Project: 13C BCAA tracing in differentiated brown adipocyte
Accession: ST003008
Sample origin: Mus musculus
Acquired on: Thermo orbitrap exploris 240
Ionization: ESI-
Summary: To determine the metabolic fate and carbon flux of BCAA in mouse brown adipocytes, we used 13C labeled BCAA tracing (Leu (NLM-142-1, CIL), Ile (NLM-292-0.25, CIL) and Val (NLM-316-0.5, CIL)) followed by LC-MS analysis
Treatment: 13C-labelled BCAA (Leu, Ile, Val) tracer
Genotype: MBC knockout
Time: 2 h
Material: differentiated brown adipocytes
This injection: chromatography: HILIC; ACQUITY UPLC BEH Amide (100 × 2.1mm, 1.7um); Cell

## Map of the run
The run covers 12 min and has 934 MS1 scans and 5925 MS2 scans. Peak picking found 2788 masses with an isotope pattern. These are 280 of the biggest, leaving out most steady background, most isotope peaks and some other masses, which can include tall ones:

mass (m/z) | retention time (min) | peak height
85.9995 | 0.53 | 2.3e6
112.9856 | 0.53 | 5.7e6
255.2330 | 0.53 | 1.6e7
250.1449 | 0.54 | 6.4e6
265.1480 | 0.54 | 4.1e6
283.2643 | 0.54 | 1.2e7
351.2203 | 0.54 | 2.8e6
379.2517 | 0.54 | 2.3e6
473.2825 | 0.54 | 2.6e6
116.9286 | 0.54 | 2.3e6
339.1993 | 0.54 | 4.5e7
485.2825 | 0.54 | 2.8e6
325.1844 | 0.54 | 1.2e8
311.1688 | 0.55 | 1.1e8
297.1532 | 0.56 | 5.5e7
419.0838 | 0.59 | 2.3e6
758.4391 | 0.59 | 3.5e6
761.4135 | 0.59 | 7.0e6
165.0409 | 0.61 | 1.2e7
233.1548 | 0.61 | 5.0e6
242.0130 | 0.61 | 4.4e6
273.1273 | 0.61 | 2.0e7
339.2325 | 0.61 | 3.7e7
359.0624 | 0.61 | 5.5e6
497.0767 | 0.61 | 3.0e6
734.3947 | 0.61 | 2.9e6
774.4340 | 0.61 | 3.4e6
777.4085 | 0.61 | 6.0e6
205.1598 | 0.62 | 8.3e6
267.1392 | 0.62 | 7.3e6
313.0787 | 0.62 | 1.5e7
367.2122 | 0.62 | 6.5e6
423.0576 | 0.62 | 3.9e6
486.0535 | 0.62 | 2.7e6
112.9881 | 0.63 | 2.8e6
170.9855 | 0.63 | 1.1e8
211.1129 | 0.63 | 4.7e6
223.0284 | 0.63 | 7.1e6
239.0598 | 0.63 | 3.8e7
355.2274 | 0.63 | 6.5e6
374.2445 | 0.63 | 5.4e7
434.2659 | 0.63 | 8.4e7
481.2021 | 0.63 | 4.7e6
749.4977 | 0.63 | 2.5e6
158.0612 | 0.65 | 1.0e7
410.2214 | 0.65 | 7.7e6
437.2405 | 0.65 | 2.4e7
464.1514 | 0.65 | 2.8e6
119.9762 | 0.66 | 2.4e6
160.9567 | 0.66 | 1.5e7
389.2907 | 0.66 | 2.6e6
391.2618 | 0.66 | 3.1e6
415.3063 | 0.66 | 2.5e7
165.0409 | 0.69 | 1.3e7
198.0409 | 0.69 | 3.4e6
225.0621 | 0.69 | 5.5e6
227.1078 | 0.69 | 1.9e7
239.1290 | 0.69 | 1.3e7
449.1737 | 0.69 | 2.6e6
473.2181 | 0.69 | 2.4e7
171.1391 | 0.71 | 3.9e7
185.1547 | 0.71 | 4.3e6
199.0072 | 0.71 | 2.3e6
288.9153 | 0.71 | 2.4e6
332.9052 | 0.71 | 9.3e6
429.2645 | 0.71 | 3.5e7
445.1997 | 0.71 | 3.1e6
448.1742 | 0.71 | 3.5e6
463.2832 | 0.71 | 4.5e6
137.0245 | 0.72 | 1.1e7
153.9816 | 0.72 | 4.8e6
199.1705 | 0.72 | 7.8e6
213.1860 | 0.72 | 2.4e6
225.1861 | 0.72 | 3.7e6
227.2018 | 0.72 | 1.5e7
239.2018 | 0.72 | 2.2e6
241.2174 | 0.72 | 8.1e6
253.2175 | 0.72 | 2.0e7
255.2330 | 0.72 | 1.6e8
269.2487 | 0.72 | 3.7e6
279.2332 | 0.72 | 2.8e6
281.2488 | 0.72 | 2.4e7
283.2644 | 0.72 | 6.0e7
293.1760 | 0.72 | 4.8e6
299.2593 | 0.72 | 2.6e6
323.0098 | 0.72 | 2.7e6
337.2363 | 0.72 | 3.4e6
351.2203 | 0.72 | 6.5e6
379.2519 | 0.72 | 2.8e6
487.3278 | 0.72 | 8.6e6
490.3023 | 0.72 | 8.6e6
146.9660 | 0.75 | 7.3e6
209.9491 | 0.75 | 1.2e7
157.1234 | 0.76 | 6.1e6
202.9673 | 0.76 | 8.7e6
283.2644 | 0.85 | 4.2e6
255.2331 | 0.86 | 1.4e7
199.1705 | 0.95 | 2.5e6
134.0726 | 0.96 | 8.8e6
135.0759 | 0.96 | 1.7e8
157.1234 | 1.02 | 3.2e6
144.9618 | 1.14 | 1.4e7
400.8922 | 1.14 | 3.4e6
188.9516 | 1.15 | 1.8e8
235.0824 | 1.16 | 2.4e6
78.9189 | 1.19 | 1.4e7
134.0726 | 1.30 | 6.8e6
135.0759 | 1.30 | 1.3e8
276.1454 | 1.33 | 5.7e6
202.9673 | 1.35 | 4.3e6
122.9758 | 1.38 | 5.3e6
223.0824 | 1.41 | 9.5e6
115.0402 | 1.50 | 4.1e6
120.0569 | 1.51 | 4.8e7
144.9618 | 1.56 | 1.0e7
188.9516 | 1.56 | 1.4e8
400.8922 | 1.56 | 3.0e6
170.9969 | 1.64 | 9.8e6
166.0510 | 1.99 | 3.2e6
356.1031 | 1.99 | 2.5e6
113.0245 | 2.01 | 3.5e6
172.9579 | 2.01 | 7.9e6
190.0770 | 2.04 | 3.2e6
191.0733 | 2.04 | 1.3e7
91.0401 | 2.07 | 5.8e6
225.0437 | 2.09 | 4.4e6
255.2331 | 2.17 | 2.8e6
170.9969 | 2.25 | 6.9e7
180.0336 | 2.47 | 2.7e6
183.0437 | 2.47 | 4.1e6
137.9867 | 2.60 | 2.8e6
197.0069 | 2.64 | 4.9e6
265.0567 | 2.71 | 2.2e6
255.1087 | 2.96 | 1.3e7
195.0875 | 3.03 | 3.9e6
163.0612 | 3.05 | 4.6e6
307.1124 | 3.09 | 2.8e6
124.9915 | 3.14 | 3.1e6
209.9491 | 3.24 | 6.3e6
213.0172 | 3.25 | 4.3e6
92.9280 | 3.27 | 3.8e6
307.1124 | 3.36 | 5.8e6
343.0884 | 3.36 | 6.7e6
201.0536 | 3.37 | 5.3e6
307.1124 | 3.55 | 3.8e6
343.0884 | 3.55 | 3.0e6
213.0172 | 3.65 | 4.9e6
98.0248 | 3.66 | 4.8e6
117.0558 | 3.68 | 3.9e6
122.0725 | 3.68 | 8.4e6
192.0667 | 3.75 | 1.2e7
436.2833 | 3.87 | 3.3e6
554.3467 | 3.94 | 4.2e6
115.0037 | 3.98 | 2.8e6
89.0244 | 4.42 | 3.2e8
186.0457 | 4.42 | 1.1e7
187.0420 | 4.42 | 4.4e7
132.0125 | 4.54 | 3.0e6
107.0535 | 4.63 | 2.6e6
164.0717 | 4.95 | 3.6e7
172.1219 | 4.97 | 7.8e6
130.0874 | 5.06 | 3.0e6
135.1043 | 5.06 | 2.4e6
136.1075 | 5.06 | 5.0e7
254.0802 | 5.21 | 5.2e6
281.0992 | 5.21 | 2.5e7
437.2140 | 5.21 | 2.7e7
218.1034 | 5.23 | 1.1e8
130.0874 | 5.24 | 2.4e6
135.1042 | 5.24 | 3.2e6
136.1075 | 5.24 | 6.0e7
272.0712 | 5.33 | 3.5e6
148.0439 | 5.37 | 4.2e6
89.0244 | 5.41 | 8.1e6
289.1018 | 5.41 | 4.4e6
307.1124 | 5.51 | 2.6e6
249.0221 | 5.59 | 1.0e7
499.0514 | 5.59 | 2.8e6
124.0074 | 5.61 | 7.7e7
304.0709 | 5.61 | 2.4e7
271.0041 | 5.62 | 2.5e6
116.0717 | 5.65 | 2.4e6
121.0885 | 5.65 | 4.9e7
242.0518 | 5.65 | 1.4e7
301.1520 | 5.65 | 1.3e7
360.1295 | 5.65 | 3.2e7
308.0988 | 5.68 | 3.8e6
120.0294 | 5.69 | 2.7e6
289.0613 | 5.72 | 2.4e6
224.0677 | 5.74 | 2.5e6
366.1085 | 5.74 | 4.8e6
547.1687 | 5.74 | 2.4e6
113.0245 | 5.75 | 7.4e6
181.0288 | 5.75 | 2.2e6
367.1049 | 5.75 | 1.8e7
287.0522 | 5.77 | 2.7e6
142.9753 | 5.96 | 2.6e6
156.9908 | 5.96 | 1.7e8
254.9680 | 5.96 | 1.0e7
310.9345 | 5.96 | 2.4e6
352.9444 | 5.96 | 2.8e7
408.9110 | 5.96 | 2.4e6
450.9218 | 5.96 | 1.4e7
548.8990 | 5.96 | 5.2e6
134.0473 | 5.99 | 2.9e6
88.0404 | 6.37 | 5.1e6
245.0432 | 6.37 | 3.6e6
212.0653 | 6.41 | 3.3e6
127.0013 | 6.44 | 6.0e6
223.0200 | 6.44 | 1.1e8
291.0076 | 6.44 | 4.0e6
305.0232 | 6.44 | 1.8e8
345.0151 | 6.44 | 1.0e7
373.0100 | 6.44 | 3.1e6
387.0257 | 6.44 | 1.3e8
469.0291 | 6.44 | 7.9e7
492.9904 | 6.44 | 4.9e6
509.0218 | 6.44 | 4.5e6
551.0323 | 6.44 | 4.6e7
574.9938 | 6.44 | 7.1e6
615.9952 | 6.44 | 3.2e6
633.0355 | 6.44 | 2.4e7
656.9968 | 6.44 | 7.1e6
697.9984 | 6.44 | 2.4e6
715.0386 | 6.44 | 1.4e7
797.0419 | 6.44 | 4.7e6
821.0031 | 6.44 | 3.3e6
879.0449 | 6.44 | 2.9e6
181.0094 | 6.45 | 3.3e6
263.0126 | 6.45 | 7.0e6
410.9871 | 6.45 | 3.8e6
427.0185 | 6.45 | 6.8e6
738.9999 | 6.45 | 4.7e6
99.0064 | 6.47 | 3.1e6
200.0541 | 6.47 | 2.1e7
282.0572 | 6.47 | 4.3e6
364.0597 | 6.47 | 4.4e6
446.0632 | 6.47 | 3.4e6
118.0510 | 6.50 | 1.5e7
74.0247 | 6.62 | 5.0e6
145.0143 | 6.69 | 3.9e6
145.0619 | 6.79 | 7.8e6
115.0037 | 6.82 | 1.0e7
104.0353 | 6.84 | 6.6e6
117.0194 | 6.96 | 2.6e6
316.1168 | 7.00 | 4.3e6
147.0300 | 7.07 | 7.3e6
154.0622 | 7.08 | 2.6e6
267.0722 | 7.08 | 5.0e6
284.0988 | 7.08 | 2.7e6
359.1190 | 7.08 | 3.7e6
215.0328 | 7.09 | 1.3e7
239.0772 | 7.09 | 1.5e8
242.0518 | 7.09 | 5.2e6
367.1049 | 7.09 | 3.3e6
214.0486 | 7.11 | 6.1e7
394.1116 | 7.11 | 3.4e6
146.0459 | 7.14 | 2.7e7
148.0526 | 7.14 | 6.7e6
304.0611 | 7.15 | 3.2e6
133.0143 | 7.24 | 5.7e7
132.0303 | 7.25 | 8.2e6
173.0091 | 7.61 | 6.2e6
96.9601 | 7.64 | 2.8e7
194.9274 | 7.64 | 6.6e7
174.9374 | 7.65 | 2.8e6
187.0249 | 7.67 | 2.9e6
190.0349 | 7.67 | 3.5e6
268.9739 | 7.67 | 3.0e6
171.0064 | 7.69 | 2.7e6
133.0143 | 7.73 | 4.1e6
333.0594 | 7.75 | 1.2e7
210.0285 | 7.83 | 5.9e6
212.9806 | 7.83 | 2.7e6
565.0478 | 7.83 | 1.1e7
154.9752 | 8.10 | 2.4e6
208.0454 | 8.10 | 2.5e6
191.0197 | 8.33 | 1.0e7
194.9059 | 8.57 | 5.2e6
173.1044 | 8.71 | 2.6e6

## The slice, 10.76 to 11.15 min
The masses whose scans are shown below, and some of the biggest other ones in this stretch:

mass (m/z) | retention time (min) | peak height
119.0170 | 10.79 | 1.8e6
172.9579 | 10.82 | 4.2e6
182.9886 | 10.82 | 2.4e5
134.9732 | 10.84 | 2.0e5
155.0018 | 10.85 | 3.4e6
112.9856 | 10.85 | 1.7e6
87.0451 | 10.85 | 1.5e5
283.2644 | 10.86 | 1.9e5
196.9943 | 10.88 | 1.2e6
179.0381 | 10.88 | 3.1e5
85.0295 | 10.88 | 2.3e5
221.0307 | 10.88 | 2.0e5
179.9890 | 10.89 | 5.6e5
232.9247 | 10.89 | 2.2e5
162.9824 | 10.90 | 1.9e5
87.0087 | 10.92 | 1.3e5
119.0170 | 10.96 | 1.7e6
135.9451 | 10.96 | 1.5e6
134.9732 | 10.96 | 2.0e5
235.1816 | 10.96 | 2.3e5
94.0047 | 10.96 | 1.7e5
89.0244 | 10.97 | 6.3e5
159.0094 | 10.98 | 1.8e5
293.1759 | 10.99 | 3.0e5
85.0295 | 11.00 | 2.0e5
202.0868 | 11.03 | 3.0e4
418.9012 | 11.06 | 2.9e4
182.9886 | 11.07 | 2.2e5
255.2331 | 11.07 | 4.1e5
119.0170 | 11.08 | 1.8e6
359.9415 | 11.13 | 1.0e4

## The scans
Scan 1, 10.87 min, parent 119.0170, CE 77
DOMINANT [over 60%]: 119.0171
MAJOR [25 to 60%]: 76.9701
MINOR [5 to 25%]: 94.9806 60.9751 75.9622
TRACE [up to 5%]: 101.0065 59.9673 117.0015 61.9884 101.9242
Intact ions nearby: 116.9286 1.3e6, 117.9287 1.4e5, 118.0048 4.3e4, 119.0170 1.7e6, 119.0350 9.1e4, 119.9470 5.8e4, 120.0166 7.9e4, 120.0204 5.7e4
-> Ion formula probably C4H7O2S-. (p = 0.51).
Fragment ions: 119.0171 C4H7O2S- (precursor); 101.0065 C4H5OS- (loss of H2O); 76.9701 CHO2S- (loss of C3H6); 60.9751 CHOS- (loss of C3H6O)

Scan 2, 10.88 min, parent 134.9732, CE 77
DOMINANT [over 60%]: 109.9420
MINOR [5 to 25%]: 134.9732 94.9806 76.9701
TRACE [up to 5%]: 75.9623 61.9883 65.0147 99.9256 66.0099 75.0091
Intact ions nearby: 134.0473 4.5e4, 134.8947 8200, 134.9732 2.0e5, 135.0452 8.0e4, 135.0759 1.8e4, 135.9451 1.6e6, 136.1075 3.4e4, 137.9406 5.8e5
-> Likely inorganic or metal-containing ion. (p = 0.80)

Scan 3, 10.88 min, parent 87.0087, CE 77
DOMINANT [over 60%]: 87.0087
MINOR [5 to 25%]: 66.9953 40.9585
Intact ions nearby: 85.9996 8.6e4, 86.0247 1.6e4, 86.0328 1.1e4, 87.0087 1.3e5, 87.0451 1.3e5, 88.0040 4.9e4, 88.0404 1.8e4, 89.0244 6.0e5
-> Composition C3H3O3-; not identified further. A better scan would help confirm this. The spectrum may be mixed.

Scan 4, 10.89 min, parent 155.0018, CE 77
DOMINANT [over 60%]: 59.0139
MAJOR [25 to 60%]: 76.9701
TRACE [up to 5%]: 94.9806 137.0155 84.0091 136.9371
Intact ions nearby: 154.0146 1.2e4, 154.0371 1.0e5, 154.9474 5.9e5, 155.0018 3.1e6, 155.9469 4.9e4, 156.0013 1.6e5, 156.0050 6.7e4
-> Ion formula probably C3H7O5S-. This spectrum alone may not be enough to confirm it. (p = 0.84).
Fragment ions: 76.9701 CHO2S- (loss of C2H6O3); 59.0139 C2H3O2- (loss of CH4O3S)
Possible structures for C3H8O5S [M-H]- (probability): LLQ, O=S(=O)(O)CC(O)CO, p=45%; 2,2-dihydroxypropane-1-sulfonic acid, CC(O)(O)CS(=O)(=O)O, p=3%; other, p=52%

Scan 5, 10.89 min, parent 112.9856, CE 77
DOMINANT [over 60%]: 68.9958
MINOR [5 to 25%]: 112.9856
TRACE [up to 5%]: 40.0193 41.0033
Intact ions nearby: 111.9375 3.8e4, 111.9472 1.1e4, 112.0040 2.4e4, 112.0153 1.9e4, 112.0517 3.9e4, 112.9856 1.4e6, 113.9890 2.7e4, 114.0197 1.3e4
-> Composition C2F3O2-; not identified further. Possibly formed in the source. (p = 1.00).
Fragment ions: 112.9856 C2F3O2- (precursor); 68.9958 CF3- (loss of CO2)

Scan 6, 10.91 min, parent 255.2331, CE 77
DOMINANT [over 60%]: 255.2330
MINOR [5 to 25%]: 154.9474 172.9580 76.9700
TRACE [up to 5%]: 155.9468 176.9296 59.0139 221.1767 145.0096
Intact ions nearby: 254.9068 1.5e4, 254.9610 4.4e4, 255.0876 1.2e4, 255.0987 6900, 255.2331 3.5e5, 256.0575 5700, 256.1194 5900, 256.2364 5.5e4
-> Composition C16H31O2-; not identified further.

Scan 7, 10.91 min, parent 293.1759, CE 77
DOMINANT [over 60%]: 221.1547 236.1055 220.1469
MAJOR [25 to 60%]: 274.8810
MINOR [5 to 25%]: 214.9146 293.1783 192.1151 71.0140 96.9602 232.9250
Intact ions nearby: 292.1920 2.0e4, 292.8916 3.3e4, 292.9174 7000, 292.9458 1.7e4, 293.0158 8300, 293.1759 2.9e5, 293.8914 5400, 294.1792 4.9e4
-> Candidate ion formulas, none certain: C17H25O4- 0.88. Under C17H25O4-: assigned ions: 221.1547 C14H21O2-, 71.0140 C3H3O2-. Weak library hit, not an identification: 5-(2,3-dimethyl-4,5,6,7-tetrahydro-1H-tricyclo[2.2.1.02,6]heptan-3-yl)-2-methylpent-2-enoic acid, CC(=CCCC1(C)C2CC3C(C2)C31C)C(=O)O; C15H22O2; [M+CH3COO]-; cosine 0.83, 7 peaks.

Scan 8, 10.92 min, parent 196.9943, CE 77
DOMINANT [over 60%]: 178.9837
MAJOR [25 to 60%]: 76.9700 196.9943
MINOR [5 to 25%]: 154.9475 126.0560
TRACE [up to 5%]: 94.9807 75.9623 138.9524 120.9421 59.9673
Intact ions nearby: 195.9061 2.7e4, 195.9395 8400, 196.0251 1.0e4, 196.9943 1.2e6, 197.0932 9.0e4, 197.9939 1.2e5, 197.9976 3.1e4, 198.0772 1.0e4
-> Likely inorganic or metal-containing ion. (p = 0.80)

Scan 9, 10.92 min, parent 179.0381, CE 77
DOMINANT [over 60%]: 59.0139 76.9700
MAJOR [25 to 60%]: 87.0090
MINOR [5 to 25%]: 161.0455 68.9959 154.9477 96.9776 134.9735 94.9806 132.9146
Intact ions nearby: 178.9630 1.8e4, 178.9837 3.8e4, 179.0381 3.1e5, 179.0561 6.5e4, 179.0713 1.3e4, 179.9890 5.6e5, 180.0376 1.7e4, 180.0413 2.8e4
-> Candidate ion formulas, none certain: C6H11O4S- 0.74. The first would be C6H12O4S as [M-H]-. Under C6H11O4S-: assigned product ions: 94.9806 CH3O3S-, 87.0090 C3H3O3-, 76.9700 CHO2S-, 59.0139 C2H3O2-. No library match.

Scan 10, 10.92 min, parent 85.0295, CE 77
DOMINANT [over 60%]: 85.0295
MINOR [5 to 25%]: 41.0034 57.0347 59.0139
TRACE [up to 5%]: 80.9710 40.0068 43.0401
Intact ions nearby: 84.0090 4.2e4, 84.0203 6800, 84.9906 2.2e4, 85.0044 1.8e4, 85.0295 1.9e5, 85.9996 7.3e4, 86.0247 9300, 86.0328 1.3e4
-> C4H5O2-; most likely C4H6O2 as [M-H]-. No structure assigned. (p = 0.94).
Fragment ions: 85.0295 C4H5O2- (precursor); 59.0139 C2H3O2- (loss of C2H2); 57.0347 C3H5O- (loss of CO); 41.0034 C2HO- (loss of C2H4O)
Possible structures for C4H6O2 [M-H]- (probability): Methacrylic acid, C=C(C)C(=O)O, p=15%; But-3-enoic acid, C=CCC(=O)O, p=8%; buta-1,3-diene-2,3-diol, C=C(O)C(=C)O, p=8%; Vinyl acetate, C=COC(C)=O, p=4%; other, p=65%

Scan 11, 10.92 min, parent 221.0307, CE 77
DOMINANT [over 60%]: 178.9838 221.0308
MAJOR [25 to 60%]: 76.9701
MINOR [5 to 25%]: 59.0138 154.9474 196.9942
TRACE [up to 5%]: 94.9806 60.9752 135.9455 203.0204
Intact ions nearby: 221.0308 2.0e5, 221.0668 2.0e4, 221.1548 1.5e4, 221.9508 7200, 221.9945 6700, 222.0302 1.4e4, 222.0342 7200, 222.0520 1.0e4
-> Likely inorganic or metal-containing ion. (p = 0.80)

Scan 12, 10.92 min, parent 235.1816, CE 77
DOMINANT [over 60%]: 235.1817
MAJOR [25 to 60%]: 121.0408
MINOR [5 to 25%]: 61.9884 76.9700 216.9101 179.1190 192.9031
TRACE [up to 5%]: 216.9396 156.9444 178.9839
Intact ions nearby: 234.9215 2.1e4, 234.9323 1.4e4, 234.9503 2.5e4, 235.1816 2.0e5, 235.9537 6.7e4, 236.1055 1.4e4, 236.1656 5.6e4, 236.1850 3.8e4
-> Precursor loses C4H8 to 179.1190. No confident formula. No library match.

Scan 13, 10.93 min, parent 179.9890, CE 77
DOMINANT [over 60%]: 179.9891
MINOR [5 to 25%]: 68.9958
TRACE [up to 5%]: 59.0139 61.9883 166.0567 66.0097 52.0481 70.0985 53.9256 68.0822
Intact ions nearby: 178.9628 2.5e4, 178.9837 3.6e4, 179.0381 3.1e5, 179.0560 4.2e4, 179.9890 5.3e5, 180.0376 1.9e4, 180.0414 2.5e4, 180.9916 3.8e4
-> Tentatively N-(1,1,1,3,3,3-hexafluoropropan-2-ylidene)hydroxylamine, ON=C(C(F)(F)F)C(F)(F)F (C3HF6NO, [M-H]-). A better scan would help confirm this. (p = 0.68).
Fragment ions: 179.9891 C3F6NO- (precursor); 68.9958 CF3-
Possible structures for C3HF6NO [M-H]- (probability): N-(1,1,1,3,3,3-hexafluoropropan-2-ylidene)hydroxylamine, ON=C(C(F)(F)F)C(F)(F)F, p=68%; other, p=32%

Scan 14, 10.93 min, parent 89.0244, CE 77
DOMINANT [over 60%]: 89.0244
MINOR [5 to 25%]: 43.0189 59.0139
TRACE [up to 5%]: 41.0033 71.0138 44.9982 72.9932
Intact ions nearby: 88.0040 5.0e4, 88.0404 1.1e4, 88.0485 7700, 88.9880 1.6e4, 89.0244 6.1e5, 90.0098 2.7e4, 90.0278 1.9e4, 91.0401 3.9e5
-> Composition C3H5O3-; not identified further. (p = 1.00).
Fragment ions: 89.0244 C3H5O3- (precursor); 72.9932 C2HO3- (loss of CH4); 71.0138 C3H3O2- (loss of H2O); 59.0139 C2H3O2- (loss of CH2O); 44.9982 CHO2- (loss of C2H4O); 43.0189 C2H3O- (loss of CH2O2); 41.0033 C2HO- (loss of CH4O2)

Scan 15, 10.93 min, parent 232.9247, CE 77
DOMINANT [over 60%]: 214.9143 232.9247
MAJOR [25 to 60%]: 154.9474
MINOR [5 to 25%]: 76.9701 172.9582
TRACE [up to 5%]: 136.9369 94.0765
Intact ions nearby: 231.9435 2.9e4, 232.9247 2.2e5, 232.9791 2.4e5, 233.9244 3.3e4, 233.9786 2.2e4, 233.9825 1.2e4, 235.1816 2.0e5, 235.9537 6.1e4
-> Likely inorganic or metal-containing ion. (p = 0.80) The spectrum may be mixed.

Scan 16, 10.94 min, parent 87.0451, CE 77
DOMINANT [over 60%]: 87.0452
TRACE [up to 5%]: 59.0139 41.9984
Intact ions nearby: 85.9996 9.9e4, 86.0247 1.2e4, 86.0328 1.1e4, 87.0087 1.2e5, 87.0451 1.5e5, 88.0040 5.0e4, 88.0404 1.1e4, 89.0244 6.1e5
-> Composition C4H7O2-; not identified further. (p = 0.99).
Fragment ions: 87.0452 C4H7O2- (precursor); 59.0139 C2H3O2- (loss of C2H4)

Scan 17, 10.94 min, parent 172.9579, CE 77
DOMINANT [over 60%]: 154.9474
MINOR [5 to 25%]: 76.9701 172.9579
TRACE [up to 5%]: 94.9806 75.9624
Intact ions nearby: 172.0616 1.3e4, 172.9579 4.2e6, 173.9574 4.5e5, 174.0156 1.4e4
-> Likely inorganic or metal-containing ion. (p = 0.80)

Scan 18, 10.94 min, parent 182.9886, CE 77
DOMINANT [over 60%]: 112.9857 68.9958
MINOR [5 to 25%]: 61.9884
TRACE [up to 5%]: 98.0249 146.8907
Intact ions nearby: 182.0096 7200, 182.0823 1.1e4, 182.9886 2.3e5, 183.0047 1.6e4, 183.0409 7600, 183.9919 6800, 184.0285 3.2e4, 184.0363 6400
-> Composition C3HF6O2-; not identified further. (p = 0.99).
Fragment ions: 112.9857 C2F3O2- (loss of CHF3); 68.9958 CF3-

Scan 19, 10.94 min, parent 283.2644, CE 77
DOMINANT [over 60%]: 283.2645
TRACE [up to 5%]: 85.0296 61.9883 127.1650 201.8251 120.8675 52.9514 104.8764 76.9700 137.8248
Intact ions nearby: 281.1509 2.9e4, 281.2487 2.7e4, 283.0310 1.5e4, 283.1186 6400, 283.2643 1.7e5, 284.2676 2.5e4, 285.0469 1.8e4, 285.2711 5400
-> Ion formula probably C18H35O2-.

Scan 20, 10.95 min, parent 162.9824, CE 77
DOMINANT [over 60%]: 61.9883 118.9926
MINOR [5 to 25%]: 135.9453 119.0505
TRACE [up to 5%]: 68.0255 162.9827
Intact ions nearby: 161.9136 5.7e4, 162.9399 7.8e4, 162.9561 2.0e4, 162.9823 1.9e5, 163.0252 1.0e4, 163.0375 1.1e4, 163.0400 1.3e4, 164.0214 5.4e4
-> Ion formula probably C3F5O2-. Some main peaks are unassigned, so the spectrum may be mixed.

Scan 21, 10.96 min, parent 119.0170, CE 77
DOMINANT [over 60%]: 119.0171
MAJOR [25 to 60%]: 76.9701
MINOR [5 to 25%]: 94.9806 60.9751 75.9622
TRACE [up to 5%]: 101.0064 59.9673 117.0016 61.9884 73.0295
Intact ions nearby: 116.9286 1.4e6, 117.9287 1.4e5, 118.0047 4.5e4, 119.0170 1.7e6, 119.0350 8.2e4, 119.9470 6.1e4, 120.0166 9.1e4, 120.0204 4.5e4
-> Ion formula probably C4H7O2S-. (p = 0.51).
Fragment ions: 119.0171 C4H7O2S- (precursor); 101.0064 C4H5OS- (loss of H2O); 76.9701 CHO2S- (loss of C3H6); 60.9751 CHOS- (loss of C3H6O)

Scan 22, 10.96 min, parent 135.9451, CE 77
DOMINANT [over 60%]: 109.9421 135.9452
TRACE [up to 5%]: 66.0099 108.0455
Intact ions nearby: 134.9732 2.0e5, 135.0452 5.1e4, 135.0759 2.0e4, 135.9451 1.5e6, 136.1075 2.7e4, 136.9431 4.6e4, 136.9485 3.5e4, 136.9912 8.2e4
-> Likely inorganic or metal-containing ion. (p = 0.80)

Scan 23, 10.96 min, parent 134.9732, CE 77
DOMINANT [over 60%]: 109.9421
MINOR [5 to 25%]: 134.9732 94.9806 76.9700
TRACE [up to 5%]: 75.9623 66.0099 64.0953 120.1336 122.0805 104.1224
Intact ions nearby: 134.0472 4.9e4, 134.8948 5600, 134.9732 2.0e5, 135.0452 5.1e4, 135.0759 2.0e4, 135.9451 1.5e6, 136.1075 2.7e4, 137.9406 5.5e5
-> Likely inorganic or metal-containing ion. (p = 0.80)

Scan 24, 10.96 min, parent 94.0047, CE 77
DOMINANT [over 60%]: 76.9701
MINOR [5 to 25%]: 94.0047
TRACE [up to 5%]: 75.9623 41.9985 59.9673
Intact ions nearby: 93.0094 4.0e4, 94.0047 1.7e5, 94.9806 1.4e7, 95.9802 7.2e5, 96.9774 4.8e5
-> Likely inorganic or metal-containing ion. (p = 0.80)

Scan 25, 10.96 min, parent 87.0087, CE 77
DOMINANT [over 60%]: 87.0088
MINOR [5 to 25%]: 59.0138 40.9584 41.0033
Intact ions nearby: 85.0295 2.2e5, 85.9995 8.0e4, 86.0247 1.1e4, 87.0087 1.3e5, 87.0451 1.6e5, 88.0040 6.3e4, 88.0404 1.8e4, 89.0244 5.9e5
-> Composition C3H3O3-; not identified further. (p = 1.00).
Fragment ions: 87.0088 C3H3O3- (precursor); 59.0138 C2H3O2- (loss of CO); 41.0033 C2HO- (loss of CH2O2)

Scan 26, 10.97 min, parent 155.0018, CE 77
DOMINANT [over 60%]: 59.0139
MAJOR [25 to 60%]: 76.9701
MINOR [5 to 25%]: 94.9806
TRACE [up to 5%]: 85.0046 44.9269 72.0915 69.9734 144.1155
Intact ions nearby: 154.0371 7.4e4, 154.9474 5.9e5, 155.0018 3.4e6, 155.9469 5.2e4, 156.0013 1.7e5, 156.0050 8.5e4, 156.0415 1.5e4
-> Ion formula probably C3H7O5S-. This spectrum alone may not be enough to confirm it. (p = 0.84).
Fragment ions: 94.9806 CH3O3S- (loss of C2H4O2); 76.9701 CHO2S- (loss of C2H6O3); 59.0139 C2H3O2- (loss of CH4O3S)
Possible structures for C3H8O5S [M-H]- (probability): LLQ, O=S(=O)(O)CC(O)CO, p=45%; 2,2-dihydroxypropane-1-sulfonic acid, CC(O)(O)CS(=O)(=O)O, p=3%; other, p=52%

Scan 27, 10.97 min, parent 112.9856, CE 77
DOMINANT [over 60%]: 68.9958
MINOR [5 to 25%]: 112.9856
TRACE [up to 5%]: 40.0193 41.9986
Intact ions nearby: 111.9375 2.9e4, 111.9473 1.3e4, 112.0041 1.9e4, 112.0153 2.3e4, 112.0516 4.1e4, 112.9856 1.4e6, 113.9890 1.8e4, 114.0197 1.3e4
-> Composition C2F3O2-; not identified further. Possibly formed in the source. (p = 1.00).
Fragment ions: 112.9856 C2F3O2- (precursor); 68.9958 CF3- (loss of CO2)

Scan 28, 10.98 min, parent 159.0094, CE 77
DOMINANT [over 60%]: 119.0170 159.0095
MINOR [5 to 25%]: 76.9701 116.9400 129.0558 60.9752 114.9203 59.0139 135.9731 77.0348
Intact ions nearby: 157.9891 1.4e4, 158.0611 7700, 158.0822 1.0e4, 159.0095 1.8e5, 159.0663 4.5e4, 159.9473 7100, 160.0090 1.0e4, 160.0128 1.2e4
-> No confident formula. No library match.

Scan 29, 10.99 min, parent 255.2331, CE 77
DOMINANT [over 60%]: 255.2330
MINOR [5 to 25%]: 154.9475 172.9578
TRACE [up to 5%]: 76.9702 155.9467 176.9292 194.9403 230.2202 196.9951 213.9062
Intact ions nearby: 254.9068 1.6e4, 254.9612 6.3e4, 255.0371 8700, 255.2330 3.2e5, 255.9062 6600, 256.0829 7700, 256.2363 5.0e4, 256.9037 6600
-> Composition C16H31O2-; not identified further.

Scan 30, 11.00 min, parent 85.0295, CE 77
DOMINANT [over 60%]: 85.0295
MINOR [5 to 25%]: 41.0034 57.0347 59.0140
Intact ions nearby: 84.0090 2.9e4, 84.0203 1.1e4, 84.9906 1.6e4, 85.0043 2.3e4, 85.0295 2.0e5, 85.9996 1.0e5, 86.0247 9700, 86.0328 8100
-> C4H5O2-; most likely C4H6O2 as [M-H]-. No structure assigned. (p = 0.98).
Fragment ions: 85.0295 C4H5O2- (precursor); 59.0140 C2H3O2- (loss of C2H2); 57.0347 C3H5O- (loss of CO); 41.0034 C2HO- (loss of C2H4O)
Possible structures for C4H6O2 [M-H]- (probability): Methacrylic acid, C=C(C)C(=O)O, p=15%; But-3-enoic acid, C=CCC(=O)O, p=8%; buta-1,3-diene-2,3-diol, C=C(O)C(=C)O, p=8%; Vinyl acetate, C=COC(C)=O, p=4%; other, p=65%

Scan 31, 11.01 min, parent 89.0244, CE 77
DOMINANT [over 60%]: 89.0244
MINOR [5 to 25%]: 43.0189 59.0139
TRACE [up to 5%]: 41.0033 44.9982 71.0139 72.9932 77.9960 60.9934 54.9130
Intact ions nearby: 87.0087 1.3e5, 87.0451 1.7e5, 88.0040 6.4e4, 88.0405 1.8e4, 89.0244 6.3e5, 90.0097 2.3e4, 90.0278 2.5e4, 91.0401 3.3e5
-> Composition C3H5O3-; not identified further. (p = 1.00).
Fragment ions: 89.0244 C3H5O3- (precursor); 72.9932 C2HO3- (loss of CH4); 71.0139 C3H3O2- (loss of H2O); 60.9934 CHO3- (loss of C2H4); 59.0139 C2H3O2- (loss of CH2O); 44.9982 CHO2- (loss of C2H4O); 43.0189 C2H3O- (loss of CH2O2); 41.0033 C2HO- (loss of CH4O2)

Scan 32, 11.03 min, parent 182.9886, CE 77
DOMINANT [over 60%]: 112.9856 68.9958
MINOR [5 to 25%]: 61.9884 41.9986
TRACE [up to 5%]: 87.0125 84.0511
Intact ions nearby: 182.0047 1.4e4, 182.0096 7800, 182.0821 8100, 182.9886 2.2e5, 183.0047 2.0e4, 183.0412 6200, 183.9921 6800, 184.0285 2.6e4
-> Composition C3HF6O2-; not identified further. (p = 0.99).
Fragment ions: 112.9856 C2F3O2- (loss of CHF3); 68.9958 CF3-

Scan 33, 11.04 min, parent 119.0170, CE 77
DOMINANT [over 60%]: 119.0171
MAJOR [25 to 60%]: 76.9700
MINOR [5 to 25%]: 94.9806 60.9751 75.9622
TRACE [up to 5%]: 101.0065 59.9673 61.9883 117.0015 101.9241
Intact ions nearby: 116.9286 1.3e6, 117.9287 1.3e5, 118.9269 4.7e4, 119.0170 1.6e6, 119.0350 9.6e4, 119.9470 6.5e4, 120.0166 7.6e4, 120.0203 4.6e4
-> Ion formula probably C4H7O2S-. (p = 0.51).
Fragment ions: 119.0171 C4H7O2S- (precursor); 101.0065 C4H5OS- (loss of H2O); 76.9700 CHO2S- (loss of C3H6); 60.9751 CHOS- (loss of C3H6O)

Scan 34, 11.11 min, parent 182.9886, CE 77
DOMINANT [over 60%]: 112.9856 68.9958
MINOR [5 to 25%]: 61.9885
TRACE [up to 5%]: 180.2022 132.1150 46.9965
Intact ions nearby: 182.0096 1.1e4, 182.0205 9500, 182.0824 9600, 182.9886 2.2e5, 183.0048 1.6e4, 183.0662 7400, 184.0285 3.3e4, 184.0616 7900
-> Composition C3HF6O2-; not identified further. (p = 0.99).
Fragment ions: 112.9856 C2F3O2- (loss of CHF3); 68.9958 CF3-

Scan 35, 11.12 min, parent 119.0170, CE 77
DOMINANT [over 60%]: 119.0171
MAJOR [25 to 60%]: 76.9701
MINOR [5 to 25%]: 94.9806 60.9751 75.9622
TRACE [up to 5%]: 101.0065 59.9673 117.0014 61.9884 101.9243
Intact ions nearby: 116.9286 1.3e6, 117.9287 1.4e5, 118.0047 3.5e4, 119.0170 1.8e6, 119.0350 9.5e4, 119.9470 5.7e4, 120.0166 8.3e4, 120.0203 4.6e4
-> Ion formula probably C4H7O2S-. (p = 0.51).
Fragment ions: 119.0171 C4H7O2S- (precursor); 101.0065 C4H5OS- (loss of H2O); 76.9701 CHO2S- (loss of C3H6); 60.9751 CHOS- (loss of C3H6O)

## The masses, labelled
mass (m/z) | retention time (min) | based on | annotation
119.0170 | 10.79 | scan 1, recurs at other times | tentatively C4H7O2S- (perhaps background, or a peak's tail)
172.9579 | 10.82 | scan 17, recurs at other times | probably an inorganic or metal-containing ion (perhaps background, or a peak's tail)
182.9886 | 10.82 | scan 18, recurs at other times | C3HF6O2- (perhaps background, or a peak's tail)
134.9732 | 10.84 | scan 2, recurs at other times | probably an inorganic or metal-containing ion (perhaps background, or a peak's tail)
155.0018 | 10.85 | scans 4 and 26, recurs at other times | tentatively C3H7O5S- (perhaps background, or a peak's tail)
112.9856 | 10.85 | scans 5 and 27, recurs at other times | C2F3O2- (perhaps background, or a peak's tail)
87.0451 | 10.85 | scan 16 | C4H7O2-
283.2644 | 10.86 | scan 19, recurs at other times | tentatively C18H35O2- (perhaps background, or a peak's tail)
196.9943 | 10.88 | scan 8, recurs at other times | probably an inorganic or metal-containing ion (perhaps background, or a peak's tail)
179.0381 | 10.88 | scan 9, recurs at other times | no label (perhaps background, or a peak's tail)
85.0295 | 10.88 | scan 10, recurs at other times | probably C4H6O2 [M-H]- (perhaps background, or a peak's tail)
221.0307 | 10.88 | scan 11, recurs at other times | probably an inorganic or metal-containing ion (perhaps background, or a peak's tail)
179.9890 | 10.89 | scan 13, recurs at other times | tentatively N-(1,1,1,3,3,3-hexafluoropropan-2-ylidene)hydroxylamine, C3HF6NO [M-H]- (perhaps background, or a peak's tail)
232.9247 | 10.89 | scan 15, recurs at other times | probably an inorganic or metal-containing ion (perhaps background, or a peak's tail)
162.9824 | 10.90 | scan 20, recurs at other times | tentatively C3F5O2- (the spectrum may be mixed) (perhaps background, or a peak's tail)
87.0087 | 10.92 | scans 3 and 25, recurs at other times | probably C3H3O3- (the spectrum may be mixed) (perhaps background, or a peak's tail)
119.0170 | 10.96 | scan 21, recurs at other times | tentatively C4H7O2S- (perhaps background, or a peak's tail)
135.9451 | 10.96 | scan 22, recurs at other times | probably an inorganic or metal-containing ion (perhaps background, or a peak's tail)
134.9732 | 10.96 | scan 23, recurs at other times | probably an inorganic or metal-containing ion (perhaps background, or a peak's tail)
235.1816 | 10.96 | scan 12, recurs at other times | no label (perhaps background, or a peak's tail)
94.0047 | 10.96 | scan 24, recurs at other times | probably an inorganic or metal-containing ion (perhaps background, or a peak's tail)
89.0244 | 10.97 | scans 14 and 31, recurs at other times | C3H5O3- (perhaps background, or a peak's tail)
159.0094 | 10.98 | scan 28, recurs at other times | no label (perhaps background, or a peak's tail)
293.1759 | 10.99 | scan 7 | no label
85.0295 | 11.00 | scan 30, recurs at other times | probably C4H6O2 [M-H]- (perhaps background, or a peak's tail)
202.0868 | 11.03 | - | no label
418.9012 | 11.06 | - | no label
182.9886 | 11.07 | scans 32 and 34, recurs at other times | C3HF6O2- (perhaps background, or a peak's tail)
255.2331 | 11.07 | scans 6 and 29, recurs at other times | probably C16H31O2- (perhaps background, or a peak's tail)
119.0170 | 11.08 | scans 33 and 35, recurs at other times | tentatively C4H7O2S- (perhaps background, or a peak's tail)
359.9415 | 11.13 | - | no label